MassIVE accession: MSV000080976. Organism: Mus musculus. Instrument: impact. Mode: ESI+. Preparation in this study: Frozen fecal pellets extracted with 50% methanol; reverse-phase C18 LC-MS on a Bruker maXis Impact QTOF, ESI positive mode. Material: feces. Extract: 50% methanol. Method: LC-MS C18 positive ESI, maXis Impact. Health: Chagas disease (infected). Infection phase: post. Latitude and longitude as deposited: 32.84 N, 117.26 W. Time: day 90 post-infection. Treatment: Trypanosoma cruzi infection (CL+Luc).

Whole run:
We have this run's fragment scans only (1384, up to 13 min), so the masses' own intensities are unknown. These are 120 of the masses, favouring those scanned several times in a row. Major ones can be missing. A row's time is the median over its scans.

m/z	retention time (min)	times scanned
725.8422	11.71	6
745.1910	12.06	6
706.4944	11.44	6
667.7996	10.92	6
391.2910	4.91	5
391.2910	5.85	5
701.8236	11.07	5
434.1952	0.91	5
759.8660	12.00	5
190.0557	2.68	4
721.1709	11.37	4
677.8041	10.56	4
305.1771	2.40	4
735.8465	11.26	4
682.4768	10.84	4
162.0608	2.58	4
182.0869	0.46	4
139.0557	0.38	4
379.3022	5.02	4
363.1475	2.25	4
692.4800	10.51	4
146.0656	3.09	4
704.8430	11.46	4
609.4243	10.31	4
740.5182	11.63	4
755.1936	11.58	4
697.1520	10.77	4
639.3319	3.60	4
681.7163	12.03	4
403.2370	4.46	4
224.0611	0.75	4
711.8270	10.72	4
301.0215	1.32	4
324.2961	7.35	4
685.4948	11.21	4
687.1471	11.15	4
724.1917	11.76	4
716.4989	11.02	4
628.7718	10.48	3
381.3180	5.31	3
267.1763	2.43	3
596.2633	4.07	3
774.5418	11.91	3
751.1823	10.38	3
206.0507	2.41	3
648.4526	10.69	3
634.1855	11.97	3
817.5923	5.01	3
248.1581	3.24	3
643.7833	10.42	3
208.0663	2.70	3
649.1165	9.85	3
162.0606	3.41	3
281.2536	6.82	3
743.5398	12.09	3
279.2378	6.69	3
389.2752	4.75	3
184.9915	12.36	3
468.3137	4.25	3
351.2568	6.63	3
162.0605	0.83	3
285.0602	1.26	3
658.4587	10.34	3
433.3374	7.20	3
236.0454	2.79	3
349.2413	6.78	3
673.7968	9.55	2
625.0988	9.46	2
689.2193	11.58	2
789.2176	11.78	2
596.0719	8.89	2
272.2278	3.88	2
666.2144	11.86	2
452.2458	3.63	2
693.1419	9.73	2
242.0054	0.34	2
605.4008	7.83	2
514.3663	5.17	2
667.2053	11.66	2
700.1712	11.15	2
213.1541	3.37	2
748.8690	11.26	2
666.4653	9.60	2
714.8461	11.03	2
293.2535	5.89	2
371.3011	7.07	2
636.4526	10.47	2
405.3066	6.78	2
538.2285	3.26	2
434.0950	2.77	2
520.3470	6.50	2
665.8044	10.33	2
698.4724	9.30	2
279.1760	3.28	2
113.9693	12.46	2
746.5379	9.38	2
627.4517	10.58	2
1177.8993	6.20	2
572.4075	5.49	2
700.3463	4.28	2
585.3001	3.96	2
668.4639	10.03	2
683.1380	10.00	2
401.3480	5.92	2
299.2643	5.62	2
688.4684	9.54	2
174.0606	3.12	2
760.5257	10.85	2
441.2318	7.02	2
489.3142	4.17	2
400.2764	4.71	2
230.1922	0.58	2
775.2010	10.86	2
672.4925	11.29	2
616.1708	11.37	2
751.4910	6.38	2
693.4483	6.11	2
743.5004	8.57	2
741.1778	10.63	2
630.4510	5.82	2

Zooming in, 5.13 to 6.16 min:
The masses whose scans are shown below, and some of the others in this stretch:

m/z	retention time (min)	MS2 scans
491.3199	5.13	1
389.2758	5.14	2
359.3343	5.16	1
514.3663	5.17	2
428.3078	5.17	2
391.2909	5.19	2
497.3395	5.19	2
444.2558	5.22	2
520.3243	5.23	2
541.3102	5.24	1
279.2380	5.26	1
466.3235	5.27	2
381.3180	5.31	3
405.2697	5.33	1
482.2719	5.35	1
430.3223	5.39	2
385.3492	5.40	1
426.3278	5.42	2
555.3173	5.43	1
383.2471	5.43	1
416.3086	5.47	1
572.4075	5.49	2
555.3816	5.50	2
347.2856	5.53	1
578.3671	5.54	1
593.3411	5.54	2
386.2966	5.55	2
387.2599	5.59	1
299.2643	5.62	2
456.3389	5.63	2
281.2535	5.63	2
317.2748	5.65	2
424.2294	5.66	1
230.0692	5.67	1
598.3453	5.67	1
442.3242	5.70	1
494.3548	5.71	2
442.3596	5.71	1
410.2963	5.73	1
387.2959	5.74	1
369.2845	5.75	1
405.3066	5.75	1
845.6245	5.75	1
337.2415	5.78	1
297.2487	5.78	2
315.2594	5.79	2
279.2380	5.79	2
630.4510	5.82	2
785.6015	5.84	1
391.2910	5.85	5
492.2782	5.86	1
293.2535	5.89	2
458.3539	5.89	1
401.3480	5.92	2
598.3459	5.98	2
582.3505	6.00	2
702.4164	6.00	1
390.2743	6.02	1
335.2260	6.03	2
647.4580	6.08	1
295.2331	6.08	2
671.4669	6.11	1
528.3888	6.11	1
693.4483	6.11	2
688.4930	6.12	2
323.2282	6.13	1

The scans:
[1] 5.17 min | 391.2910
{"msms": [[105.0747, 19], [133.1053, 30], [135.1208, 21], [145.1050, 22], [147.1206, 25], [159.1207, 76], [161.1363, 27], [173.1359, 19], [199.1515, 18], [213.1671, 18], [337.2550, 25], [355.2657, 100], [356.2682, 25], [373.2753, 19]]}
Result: Ranked ion formulas (unconfirmed): C21H43O4S+ 0.10. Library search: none.

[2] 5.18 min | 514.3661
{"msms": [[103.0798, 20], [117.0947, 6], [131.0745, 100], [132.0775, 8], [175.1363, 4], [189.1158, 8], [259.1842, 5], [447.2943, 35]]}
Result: Ion formula probably C24H52NO10+. A better scan would help confirm this. Estimated probability 0.64.
Peaks: 447.2943: C23H43O8+

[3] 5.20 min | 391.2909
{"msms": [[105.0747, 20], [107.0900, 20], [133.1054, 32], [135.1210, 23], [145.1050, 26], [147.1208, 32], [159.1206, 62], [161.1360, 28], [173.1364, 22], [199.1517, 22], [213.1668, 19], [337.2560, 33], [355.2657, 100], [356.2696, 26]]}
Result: Ranked ion formulas (unconfirmed): C21H43O4S+ 0.11. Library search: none.

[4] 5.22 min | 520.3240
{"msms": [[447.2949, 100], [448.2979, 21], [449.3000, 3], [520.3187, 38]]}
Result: Ion formula probably C24H48NaO10+. What was isolated is the M+1 isotope of that ion. Estimated probability 0.57.

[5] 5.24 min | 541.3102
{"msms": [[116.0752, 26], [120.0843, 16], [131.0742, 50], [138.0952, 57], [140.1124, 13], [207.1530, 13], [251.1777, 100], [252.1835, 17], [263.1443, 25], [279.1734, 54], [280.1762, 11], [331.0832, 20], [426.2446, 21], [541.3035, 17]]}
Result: Ion formula probably C29H41N4O6+. A better scan would help confirm this. Estimated probability 0.61.
Peaks: 251.1777: C14H23N2O2+; 263.1443: C19H19O+; 541.3035: C29H41N4O6+ (precursor)

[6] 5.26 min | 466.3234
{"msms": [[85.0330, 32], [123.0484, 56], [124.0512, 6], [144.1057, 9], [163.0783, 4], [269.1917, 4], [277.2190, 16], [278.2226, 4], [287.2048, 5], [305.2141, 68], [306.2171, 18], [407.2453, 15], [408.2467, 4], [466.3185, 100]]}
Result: The ion is C26H44NO6+.

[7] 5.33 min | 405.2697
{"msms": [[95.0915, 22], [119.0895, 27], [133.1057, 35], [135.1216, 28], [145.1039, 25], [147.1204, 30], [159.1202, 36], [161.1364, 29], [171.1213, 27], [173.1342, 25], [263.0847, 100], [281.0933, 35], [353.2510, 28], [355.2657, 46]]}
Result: Ion formula probably C24H37O5+. Another ion of the same compound would help confirm this. Some main peaks are unassigned, so the spectrum may be mixed.

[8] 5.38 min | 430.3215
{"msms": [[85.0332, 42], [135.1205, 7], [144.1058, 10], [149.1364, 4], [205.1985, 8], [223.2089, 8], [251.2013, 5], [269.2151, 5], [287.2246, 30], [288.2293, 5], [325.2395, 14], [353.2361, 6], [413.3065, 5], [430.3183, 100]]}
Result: Ion formula probably C23H44NO6+. A better scan would help confirm this.

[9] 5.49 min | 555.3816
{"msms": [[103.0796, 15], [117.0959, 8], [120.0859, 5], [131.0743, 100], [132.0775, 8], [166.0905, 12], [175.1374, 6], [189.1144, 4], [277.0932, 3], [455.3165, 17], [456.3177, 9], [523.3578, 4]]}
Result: Ion formula probably C27H55O11+. Another ion of the same compound would help confirm this. Some main peaks are unassigned, so the spectrum may be mixed.

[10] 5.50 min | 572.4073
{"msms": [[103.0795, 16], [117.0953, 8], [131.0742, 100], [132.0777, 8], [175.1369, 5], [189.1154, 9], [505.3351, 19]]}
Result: The ion is C27H58NO11+. Estimated probability 1.00. Class: Organooxygen compounds.

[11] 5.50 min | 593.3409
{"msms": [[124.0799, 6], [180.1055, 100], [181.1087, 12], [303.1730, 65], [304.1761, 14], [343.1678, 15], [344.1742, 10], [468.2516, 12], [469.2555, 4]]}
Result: The ion is C33H45N4O6+.

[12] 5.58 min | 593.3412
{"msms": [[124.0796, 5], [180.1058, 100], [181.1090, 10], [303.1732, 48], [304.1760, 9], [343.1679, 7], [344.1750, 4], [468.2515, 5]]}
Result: The ion is C33H45N4O6+.

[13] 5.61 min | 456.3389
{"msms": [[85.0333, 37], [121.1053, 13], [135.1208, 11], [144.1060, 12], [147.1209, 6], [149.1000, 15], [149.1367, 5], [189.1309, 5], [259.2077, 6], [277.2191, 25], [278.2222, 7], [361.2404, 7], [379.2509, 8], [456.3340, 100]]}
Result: Ion formula probably C25H46NO6+.

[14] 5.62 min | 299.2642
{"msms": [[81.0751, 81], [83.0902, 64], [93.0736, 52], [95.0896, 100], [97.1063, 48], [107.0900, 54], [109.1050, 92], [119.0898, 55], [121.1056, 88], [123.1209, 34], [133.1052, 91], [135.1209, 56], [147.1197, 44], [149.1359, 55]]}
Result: No confident formula. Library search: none.

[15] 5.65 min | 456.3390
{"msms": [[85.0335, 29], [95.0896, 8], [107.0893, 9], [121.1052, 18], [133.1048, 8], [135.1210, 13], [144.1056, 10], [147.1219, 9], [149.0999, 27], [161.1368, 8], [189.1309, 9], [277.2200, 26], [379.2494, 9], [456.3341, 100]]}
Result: Ion formula probably C25H46NO6+.

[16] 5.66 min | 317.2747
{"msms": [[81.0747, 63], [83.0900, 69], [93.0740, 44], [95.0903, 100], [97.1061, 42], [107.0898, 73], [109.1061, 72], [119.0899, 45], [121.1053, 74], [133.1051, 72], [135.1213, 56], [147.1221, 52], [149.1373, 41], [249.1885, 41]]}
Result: No confident formula. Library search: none.

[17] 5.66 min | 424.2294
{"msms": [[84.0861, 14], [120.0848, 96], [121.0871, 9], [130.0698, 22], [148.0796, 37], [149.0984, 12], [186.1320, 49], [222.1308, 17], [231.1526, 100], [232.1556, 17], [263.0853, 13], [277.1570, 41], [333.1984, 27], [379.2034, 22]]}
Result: Ion formula probably C24H30N3O4+. A better scan would help confirm this.

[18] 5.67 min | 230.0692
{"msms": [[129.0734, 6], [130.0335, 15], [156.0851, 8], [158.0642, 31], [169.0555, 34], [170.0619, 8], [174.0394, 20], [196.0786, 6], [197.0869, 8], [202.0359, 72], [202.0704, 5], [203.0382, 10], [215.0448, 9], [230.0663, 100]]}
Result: Ranked ion formulas (unconfirmed): C10H16NOS2+ 0.31. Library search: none.

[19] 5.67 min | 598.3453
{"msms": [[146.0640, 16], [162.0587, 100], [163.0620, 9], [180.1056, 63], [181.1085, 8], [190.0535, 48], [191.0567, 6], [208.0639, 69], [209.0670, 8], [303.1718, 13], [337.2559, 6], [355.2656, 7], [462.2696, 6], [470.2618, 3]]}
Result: Ranked ion formulas (unconfirmed): C31H52NO8S+ 0.15. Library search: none.

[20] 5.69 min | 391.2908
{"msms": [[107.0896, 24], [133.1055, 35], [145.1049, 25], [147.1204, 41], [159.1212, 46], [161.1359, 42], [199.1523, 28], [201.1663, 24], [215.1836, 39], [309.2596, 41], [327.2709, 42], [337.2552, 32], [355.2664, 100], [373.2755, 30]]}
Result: Ranked ion formulas (unconfirmed): C21H43O4S+ 0.11. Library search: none.

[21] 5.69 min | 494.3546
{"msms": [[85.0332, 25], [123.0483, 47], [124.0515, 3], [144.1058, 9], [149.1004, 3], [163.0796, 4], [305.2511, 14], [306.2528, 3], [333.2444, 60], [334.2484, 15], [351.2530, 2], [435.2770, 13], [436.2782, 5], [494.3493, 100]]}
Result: Ion formula probably C28H48NO6+. A better scan would help confirm this.

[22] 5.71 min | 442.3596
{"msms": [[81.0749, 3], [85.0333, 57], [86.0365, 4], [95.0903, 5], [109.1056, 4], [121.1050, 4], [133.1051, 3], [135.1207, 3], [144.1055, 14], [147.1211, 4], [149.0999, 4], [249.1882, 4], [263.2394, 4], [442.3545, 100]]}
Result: Ion formula probably C25H48NO5+.

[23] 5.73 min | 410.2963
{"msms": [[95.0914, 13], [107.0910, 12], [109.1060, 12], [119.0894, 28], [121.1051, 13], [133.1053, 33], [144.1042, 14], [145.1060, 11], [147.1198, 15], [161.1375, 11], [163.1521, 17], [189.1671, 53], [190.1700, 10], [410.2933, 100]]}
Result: Ion formula probably C23H40NO5+. A better scan would help confirm this. Some main peaks are unassigned, so the spectrum may be mixed.

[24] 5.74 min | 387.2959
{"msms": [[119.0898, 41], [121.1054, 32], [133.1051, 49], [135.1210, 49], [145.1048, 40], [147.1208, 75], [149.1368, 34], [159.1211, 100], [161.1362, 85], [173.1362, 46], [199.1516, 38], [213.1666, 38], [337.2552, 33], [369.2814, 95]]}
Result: Ranked ion formulas (unconfirmed): C22H43O3S+ 0.32. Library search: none.

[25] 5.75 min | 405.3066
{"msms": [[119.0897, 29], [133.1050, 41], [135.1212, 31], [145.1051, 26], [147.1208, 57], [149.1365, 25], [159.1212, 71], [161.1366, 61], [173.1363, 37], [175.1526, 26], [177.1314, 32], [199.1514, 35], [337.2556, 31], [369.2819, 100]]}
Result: Ranked ion formulas (unconfirmed): C22H45O4S+ 0.20. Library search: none.

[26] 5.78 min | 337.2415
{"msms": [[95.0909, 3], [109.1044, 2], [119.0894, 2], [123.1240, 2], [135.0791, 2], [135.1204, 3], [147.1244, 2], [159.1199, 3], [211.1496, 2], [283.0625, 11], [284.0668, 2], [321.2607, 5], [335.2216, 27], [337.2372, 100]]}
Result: Ion formula probably C20H33O4+. A better scan would help confirm this.

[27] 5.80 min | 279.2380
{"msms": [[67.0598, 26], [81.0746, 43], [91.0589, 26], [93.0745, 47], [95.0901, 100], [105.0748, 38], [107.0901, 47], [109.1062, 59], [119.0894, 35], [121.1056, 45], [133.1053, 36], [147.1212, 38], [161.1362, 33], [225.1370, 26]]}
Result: No confident formula. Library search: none.

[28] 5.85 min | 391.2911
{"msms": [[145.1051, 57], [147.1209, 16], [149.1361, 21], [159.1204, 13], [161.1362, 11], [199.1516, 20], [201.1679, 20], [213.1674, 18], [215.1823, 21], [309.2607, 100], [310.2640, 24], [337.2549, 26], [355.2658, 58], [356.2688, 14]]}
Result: Ranked ion formulas (unconfirmed): C21H43O4S+ 0.11. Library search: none.

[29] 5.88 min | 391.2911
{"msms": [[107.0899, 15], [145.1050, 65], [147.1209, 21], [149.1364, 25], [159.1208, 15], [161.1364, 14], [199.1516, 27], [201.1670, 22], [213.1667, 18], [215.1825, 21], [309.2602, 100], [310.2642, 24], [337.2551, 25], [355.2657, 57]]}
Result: Ranked ion formulas (unconfirmed): C21H43O4S+ 0.22. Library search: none.

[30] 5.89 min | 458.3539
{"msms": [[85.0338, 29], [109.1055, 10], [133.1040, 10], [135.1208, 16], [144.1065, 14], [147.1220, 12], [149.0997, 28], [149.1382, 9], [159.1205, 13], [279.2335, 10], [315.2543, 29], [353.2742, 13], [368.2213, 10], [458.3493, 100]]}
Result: No confident formula. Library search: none.

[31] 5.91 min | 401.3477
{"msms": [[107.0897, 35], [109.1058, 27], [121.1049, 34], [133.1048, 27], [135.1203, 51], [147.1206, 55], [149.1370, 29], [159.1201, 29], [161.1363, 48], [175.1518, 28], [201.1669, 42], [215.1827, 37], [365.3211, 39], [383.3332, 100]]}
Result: The ion is C27H45O2+. Some main peaks are unassigned, so the spectrum may be mixed.

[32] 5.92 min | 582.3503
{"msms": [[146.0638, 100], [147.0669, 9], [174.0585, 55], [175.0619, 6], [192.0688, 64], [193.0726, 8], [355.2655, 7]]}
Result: Ion formula probably C34H48NO7+. A better scan would help confirm this. Some main peaks are unassigned, so the spectrum may be mixed.

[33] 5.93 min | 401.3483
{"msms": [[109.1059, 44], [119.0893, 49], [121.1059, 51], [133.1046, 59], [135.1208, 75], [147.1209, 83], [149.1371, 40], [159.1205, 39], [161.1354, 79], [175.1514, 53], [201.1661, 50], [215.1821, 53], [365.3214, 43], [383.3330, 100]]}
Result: The ion is C27H45O2+. Some main peaks are unassigned, so the spectrum may be mixed.

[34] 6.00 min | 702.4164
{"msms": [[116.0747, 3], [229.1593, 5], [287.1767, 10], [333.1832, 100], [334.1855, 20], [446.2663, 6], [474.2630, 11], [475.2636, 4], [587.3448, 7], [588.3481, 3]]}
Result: Ranked ion formulas (unconfirmed): C39H61NO8P+ 0.09. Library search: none.

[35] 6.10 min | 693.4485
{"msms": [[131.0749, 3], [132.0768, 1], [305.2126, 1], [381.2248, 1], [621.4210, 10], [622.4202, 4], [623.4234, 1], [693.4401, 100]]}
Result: Likely formula C33H66O13 ([M+Na]+, ion C33H66NaO13+). Another ion of the same compound would help confirm this. Estimated probability 0.76.

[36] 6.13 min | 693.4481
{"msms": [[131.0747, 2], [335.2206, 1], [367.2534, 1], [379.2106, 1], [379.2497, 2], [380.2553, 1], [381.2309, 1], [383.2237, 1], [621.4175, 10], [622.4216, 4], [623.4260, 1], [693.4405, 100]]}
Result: Ion formula probably C33H66NaO13+. Another ion of the same compound would help confirm this. Estimated probability 0.52.
Peaks: 367.2534: C21H35O5+; 381.2309: C21H33O6+; 621.4175: C30H62NaO11+; 693.4405: C33H66NaO13+ (precursor)

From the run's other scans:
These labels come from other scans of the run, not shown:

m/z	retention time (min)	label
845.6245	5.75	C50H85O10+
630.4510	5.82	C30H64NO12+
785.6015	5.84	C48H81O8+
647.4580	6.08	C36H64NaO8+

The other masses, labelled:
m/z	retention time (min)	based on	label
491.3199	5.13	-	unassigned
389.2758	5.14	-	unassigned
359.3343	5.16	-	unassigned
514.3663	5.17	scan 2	tentatively C24H52NO10+
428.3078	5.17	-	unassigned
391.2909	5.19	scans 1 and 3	unassigned
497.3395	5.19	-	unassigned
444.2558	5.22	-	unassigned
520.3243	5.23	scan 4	perhaps an isotope peak of C24H48NaO10+
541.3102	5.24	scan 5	tentatively C29H41N4O6+
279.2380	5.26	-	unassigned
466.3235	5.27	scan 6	probably C26H44NO6+
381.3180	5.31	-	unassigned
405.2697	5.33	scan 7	tentatively C24H37O5+ (the spectrum may be mixed)
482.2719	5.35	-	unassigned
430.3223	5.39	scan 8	tentatively C23H44NO6+
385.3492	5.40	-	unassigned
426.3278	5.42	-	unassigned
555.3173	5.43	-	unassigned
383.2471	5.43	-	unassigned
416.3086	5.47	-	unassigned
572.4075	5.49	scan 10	C27H58NO11+
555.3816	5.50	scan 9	tentatively C27H55O11+ (the spectrum may be mixed)
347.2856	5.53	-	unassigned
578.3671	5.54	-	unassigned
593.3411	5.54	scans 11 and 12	probably C33H45N4O6+
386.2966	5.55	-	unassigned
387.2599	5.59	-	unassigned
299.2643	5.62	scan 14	unassigned
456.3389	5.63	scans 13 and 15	tentatively C25H46NO6+
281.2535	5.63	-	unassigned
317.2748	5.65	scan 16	unassigned
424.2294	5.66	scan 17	tentatively C24H30N3O4+
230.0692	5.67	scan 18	unassigned
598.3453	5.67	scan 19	unassigned
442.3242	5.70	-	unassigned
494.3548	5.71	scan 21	tentatively C28H48NO6+
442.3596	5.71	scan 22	tentatively C25H48NO5+
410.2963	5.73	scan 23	tentatively C23H40NO5+ (the spectrum may be mixed)
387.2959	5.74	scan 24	unassigned
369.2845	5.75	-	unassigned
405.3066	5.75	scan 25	unassigned
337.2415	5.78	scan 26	tentatively C20H33O4+
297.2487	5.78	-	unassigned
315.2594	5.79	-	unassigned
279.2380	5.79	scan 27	unassigned
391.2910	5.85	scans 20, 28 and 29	unassigned
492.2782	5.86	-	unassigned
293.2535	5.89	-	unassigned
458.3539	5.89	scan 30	unassigned
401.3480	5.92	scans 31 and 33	probably C27H45O2+ (the spectrum may be mixed)
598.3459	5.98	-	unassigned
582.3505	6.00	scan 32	tentatively C34H48NO7+ (the spectrum may be mixed)
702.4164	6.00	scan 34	unassigned
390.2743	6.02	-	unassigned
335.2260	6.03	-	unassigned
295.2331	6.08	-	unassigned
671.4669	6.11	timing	probably [M+H]+ of the molecule that gives 693.4483 (C33H66O13)
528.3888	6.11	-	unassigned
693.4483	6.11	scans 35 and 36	probably C33H66O13 [M+Na]+
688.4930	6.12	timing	probably [M+NH4]+ of the molecule that gives 693.4483 (C33H66O13)
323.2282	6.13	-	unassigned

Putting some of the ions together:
- At 6.11 min, 3 masses probably come from one molecule, C33H66O13: 693.4483 [M+Na]+, 671.4669 [M+H]+ and 688.4930 [M+NH4]+.